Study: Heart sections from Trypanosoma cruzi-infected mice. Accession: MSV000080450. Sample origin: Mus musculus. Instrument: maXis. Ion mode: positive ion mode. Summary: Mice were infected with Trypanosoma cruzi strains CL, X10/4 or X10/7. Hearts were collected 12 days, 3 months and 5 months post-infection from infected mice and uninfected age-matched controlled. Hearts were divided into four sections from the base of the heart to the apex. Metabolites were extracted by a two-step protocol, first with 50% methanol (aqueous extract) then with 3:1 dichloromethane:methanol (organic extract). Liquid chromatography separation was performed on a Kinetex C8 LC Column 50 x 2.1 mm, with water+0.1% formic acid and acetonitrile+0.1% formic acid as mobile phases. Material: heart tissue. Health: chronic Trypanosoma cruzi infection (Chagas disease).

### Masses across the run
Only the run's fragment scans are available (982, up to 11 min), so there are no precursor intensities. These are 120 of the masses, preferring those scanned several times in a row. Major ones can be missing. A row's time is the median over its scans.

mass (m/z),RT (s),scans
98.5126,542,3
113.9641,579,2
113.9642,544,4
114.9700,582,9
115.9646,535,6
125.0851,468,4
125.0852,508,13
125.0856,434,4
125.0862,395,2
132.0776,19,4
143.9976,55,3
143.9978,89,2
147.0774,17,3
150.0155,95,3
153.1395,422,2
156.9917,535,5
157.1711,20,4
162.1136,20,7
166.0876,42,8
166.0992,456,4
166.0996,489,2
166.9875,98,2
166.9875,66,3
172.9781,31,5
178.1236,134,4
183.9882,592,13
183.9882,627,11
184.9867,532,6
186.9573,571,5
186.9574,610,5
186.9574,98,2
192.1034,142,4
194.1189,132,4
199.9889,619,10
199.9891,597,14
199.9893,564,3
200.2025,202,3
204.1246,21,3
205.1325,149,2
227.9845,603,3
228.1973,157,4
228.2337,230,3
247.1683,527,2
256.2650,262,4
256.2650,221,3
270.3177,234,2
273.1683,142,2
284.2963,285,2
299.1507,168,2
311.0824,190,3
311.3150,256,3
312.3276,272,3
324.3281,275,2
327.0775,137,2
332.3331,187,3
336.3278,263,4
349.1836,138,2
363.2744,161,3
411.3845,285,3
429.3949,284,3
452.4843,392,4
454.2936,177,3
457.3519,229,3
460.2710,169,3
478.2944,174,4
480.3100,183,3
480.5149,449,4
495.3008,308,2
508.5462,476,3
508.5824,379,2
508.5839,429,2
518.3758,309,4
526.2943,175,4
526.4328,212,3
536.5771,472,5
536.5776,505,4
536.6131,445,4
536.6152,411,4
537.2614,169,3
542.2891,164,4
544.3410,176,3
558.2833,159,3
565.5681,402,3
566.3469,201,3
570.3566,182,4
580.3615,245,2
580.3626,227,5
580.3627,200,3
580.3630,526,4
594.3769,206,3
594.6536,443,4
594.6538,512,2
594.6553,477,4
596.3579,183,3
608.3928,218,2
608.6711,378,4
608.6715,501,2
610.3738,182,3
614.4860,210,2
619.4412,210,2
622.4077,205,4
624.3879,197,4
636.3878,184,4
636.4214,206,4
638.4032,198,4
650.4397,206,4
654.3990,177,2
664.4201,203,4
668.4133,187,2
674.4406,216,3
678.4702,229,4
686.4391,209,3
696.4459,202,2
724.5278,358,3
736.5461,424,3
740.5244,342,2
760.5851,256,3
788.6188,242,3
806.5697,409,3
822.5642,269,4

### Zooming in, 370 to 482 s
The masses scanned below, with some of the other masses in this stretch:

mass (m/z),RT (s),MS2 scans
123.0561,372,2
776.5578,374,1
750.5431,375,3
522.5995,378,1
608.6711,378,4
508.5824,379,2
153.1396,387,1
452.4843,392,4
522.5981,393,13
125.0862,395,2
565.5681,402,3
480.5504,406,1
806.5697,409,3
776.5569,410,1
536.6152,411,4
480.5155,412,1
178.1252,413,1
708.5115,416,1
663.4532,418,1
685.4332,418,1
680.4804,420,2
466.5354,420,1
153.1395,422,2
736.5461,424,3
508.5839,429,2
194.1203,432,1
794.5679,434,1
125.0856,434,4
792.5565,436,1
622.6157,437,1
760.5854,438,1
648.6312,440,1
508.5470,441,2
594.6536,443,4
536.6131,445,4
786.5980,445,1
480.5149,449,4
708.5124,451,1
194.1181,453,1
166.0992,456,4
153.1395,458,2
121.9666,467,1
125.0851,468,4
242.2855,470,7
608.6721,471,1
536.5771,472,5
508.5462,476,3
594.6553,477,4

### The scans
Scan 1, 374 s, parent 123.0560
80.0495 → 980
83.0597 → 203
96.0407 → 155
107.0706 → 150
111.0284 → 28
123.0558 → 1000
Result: Likely Nicotinamide, NC(=O)c1cccnc1 (C6H6N2O, [M+H]+). Likely class: Pyridines and derivatives.
Possible structures for C6H6N2O [M+H]+ (probability):
  Nicotinamide, NC(=O)c1cccnc1 71%
  Isonicotinamide, NC(=O)c1ccncc1 11%
  not listed 18%
Peaks:
  123.0558 precursor
  80.0495 C5H6N+ (HNCO lost)

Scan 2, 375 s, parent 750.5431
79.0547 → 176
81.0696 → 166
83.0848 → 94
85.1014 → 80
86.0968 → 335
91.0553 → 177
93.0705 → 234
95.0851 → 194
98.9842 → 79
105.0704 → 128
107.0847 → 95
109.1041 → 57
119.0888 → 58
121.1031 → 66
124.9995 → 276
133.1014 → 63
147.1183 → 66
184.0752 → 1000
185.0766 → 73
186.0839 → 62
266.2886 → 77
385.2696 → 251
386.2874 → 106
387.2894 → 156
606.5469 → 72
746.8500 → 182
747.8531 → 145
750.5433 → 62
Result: Best ion formula, uncertain: C43H77NO7P+.
Peaks:
  606.5469 C38H72NO4+
  387.2894 C25H39O3+
  386.2874 C28H36N+
  147.1183 C11H15+
  133.1014 C10H13+
  121.1031 C9H13+
  107.0847 C8H11+
  105.0704 C8H9+
  98.9842 H4O4P+
  95.0851 C7H11+
  93.0705 C7H9+
  91.0553 C7H7+
  86.0968 C5H12N+
  85.1014 C6H13+
  83.0848 C6H11+
  81.0696 C6H9+
  79.0547 C6H7+

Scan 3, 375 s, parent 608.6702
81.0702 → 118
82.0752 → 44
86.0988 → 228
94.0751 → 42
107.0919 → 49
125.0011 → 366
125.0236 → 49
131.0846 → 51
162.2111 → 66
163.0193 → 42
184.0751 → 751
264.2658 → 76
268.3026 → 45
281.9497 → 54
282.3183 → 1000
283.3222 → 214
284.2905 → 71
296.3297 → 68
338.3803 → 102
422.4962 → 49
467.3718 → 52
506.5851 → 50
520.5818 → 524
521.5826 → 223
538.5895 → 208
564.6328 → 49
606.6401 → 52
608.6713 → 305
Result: Formula candidates: C41H86NO+, score 0.71. Assuming C41H86NO+: fragments: 538.5895 C36H76NO+, 520.5818 C36H74N+, 338.3803 C23H48N+, 296.3297 C20H42N+, 282.3183 C19H40N+, 268.3026 C18H38N+, 81.0702 C6H9+.

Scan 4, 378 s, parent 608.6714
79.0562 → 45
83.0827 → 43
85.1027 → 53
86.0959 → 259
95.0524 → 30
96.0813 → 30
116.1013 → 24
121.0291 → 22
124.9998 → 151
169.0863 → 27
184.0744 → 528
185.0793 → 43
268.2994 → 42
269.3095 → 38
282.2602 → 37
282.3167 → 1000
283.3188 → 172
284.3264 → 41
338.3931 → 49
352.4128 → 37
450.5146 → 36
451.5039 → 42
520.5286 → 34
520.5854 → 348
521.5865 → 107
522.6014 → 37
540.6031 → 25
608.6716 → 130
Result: Small ions: 86.0959 C5H12N+, 85.1027 C6H13+.

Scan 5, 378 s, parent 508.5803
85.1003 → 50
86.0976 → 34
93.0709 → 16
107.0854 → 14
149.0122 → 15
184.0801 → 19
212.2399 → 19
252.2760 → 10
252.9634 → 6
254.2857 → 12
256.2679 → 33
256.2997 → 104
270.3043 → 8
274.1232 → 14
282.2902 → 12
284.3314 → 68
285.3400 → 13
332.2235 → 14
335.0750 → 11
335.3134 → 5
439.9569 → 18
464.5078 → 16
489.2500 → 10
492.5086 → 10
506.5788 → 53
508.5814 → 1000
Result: Best ion formula, uncertain: C35H74N+. A better scan would help confirm this.
Possible structures (probability):
  heptadecyl-hexadecyl-dimethylazanium, CCCCCCCCCCCCCCCCC[N+](C)(C)CCCCCCCCCCCCCCCC as [M]+ 10%
  N-hexadecyl-N-methyloctadecan-1-amine, CCCCCCCCCCCCCCCCCCN(C)CCCCCCCCCCCCCCCC as [M+H]+ 8%
  not listed 82%
Peaks:
  284.3314 C19H42N+
  256.2997 C17H38N+
  254.2857 C17H36N+
  212.2399 C14H30N+
  86.0976 C5H12N+
  85.1003 C6H13+

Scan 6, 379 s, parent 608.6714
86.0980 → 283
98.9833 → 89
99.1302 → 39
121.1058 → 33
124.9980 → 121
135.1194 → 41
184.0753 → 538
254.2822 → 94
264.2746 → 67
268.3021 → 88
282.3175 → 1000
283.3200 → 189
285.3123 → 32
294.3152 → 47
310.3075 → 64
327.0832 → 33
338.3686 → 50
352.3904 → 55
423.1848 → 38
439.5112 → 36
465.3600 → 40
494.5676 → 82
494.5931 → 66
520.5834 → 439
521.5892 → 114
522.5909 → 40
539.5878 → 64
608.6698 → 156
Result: Formula candidates: C41H86NO+, score 0.74. Assuming C41H86NO+: assigned product ions: 520.5834 C36H74N+, 494.5676 C34H72N+, 294.3152 C20H40N+, 282.3175 C19H40N+, 268.3021 C18H38N+, 86.0980 C5H12N+.

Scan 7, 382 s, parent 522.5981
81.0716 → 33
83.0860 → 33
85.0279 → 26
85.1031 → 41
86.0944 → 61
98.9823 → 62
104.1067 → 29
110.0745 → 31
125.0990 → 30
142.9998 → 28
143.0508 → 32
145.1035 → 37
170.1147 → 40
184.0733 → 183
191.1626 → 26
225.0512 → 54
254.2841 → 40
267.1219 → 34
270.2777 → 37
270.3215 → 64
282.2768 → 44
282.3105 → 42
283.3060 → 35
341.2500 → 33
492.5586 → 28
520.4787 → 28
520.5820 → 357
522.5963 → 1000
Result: Small ions: 104.1067 C5H14NO+, 83.0860 C6H11+, 81.0716 C6H9+.

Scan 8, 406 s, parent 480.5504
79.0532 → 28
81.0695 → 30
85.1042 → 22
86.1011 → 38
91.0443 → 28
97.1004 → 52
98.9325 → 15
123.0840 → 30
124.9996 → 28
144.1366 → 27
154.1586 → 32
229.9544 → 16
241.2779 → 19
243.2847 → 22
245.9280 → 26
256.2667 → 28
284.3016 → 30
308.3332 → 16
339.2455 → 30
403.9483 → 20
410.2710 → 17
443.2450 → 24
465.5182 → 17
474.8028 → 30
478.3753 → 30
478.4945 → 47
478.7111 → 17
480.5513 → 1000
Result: Best ion formula, uncertain: C33H70N+. A better scan would help confirm this.

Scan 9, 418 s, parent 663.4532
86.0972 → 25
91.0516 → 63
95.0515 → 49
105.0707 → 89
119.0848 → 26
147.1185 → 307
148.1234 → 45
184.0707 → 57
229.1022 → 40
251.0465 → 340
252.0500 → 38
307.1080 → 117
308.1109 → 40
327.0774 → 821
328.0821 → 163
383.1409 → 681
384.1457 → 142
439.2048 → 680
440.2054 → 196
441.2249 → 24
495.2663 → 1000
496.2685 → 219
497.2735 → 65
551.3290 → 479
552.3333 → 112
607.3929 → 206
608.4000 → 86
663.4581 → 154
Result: [M+H]+ of C42H63O4P. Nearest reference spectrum Tris(2,4-di-tert-butylphenyl)phosphate, CC(C)(C)c1ccc(OP(=O)(Oc2ccc(C(C)(C)C)cc2C(C)(C)C)Oc2ccc(C(C)(C)C)cc2C(C)(C)C)c(C(C)(C)C)c1; the fit is partial, so an isomer is as likely.
Peaks:
  663.4581 precursor
  607.3929 C38H56O4P+ (C4H8 lost)
  551.3290 C34H48O4P+
  495.2663 C30H40O4P+
  439.2048 C26H32O4P+
  383.1409 C22H24O4P+
  327.0774 C18H16O4P+

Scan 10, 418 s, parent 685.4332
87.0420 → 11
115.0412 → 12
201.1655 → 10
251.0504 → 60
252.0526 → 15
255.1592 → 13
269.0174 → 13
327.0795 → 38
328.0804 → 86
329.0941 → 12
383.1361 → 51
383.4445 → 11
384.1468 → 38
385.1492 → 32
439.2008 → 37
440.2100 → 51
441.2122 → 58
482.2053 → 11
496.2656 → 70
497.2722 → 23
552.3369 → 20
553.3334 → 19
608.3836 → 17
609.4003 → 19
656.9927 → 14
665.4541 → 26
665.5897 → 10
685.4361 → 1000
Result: Appears at about the same time as scan 9, and together they fit one molecule, C42H63O4P, as [M+H]+ there and [M+Na]+ here. From this scan alone: Unassigned.

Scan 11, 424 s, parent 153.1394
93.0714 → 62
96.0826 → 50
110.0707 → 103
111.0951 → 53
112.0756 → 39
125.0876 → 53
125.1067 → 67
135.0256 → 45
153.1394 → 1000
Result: Ion formula C9H17N2+; adduct and structure open.

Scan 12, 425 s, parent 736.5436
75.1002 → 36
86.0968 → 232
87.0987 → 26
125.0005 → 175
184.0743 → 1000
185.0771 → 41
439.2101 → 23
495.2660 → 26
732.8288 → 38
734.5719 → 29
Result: A weak lead: PC 31:0;O, C39H78NO9P, [M+H]+.
Peaks:
  184.0743 C5H15NO4P+
  86.0968 C5H12N+

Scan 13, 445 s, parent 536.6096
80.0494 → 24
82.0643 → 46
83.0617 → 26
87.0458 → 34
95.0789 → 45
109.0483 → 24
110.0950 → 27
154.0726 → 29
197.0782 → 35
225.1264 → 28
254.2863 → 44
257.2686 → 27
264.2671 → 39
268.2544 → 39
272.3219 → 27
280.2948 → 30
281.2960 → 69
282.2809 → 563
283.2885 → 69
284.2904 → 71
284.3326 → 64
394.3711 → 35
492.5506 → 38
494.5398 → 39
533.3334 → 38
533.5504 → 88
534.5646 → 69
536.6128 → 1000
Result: Best ion formula, uncertain: C37H78N+. A better scan would help confirm this.

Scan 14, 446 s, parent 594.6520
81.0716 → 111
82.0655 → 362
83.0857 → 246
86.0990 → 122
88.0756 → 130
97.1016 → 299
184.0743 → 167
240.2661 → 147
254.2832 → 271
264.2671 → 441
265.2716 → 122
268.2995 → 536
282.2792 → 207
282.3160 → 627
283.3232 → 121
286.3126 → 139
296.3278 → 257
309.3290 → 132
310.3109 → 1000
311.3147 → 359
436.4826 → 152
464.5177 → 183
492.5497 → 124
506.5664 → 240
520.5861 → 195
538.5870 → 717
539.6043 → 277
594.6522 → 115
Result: Ion formula C40H84NO+; adduct and structure open.

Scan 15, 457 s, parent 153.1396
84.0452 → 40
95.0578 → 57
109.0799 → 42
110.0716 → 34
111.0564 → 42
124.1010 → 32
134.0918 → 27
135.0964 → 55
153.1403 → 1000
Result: Ion formula C9H17N2+; adduct and structure open. A better scan would help confirm this.

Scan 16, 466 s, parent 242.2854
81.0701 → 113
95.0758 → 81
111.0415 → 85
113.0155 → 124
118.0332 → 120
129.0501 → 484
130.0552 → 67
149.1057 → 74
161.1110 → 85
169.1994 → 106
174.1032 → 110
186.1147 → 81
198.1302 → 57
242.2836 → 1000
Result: Best ion formula, uncertain: C16H36N+. A better scan would help confirm this.

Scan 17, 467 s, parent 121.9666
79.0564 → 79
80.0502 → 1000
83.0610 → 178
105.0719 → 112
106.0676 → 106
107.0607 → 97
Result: Likely inorganic or metal-containing ion. A better scan would help confirm this.

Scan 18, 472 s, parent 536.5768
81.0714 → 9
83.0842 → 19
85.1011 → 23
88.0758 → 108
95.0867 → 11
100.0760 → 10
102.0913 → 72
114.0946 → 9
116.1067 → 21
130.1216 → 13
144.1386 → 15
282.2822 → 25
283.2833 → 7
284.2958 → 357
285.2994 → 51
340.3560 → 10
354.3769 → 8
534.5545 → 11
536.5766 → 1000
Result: [M+H]+ of C36H73NO; a weak lead is N-octadecyloctadecanamide, CCCCCCCCCCCCCCCCCCNC(=O)CCCCCCCCCCCCCCCCC or something close to it. Likely class: Fatty Acyls.
Peaks:
  536.5766 precursor
  284.2958 C18H38NO+
  282.2822 C18H36NO+
  144.1386 C8H18NO+
  116.1067 C6H14NO+
  102.0913 C5H12NO+
  88.0758 C4H10NO+
  85.1011 C6H13+

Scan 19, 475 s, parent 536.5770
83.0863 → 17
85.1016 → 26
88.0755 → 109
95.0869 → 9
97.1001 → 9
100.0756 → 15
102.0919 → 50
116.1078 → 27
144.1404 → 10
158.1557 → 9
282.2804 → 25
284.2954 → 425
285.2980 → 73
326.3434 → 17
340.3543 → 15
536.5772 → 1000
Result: [M+H]+ of C36H73NO; a weak lead is N-octadecyloctadecanamide, CCCCCCCCCCCCCCCCCCNC(=O)CCCCCCCCCCCCCCCCC or something close to it.
Peaks:
  536.5772 precursor
  284.2954 C18H38NO+
  282.2804 C18H36NO+
  116.1078 C6H14NO+
  102.0919 C5H12NO+
  88.0755 C4H10NO+
  85.1016 C6H13+

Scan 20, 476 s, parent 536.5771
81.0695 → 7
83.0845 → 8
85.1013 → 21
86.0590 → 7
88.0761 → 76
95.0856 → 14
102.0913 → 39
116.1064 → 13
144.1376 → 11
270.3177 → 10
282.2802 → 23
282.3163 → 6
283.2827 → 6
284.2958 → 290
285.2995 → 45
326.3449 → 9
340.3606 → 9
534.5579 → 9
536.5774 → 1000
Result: [M+H]+ of C36H73NO; a weak lead is N-octadecyloctadecanamide, CCCCCCCCCCCCCCCCCCNC(=O)CCCCCCCCCCCCCCCCC or something close to it.
Peaks:
  536.5774 precursor
  284.2958 C18H38NO+
  282.2802 C18H36NO+
  116.1064 C6H14NO+
  102.0913 C5H12NO+
  95.0856 C7H11+
  88.0761 C4H10NO+
  85.1013 C6H13+

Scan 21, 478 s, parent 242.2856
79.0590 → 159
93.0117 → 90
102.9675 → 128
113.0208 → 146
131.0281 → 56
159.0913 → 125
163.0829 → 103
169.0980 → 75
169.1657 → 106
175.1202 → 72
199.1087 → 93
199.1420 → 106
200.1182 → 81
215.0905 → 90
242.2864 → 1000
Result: Ion formula C16H36N+; adduct and structure open. A better scan would help confirm this.

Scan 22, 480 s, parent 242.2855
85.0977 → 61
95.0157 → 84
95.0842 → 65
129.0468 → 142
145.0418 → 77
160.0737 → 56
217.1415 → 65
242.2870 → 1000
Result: Best ion formula, uncertain: C16H36N+. A better scan would help confirm this.

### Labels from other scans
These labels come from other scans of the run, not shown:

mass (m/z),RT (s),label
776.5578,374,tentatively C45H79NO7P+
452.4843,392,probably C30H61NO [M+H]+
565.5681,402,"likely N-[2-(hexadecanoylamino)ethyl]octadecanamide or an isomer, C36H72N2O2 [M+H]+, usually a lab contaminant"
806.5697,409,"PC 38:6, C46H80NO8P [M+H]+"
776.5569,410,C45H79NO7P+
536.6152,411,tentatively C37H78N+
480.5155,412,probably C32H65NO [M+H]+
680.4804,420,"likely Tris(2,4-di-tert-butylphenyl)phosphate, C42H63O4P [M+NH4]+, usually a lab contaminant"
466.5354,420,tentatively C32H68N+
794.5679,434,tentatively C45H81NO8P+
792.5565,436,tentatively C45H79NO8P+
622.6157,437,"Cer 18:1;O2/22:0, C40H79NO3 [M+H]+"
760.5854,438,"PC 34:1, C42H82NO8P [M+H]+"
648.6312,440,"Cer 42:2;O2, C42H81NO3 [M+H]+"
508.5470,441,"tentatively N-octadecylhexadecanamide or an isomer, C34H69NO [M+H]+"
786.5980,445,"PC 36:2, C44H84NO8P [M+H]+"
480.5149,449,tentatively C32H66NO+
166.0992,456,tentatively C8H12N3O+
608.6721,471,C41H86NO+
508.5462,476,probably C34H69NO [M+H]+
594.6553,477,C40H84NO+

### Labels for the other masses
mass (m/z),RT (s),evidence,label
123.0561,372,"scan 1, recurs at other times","likely Nicotinamide, C6H6N2O [M+H]+ (perhaps background, or a peak's tail)"
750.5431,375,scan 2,tentatively C43H77NO7P+
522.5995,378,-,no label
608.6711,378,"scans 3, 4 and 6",no label
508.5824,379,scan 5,tentatively C35H74N+
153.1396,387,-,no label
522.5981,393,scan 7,no label
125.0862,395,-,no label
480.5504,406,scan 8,tentatively C33H70N+
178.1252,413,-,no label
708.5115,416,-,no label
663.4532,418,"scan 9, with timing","probably [M+H]+ of the molecule that gives 680.4804 (likely Tris(2,4-di-tert-butylphenyl)phosphate), usually a lab contaminant"
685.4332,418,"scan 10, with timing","probably [M+Na]+ of the molecule that gives 680.4804 (likely Tris(2,4-di-tert-butylphenyl)phosphate), usually a lab contaminant"
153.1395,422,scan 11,probably C9H17N2+
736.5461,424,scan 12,"tentatively PC 31:0;O, C39H78NO9P [M+H]+"
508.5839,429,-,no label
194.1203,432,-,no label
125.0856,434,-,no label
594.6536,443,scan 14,probably C40H84NO+
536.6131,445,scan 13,tentatively C37H78N+
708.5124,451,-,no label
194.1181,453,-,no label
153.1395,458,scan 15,probably C9H17N2+
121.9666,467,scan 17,probably an inorganic or metal-containing ion
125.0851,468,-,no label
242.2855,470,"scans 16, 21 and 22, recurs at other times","tentatively C16H36N+ (perhaps background, or a peak's tail)"
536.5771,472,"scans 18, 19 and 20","tentatively N-octadecyloctadecanamide or an isomer, C36H73NO [M+H]+, usually a lab contaminant"

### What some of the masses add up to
- At 420 s, 3 masses probably come from one molecule, likely Tris(2,4-di-tert-butylphenyl)phosphate (C42H63O4P), usually a lab contaminant: 680.4804 [M+NH4]+, 663.4532 [M+H]+ and 685.4332 [M+Na]+.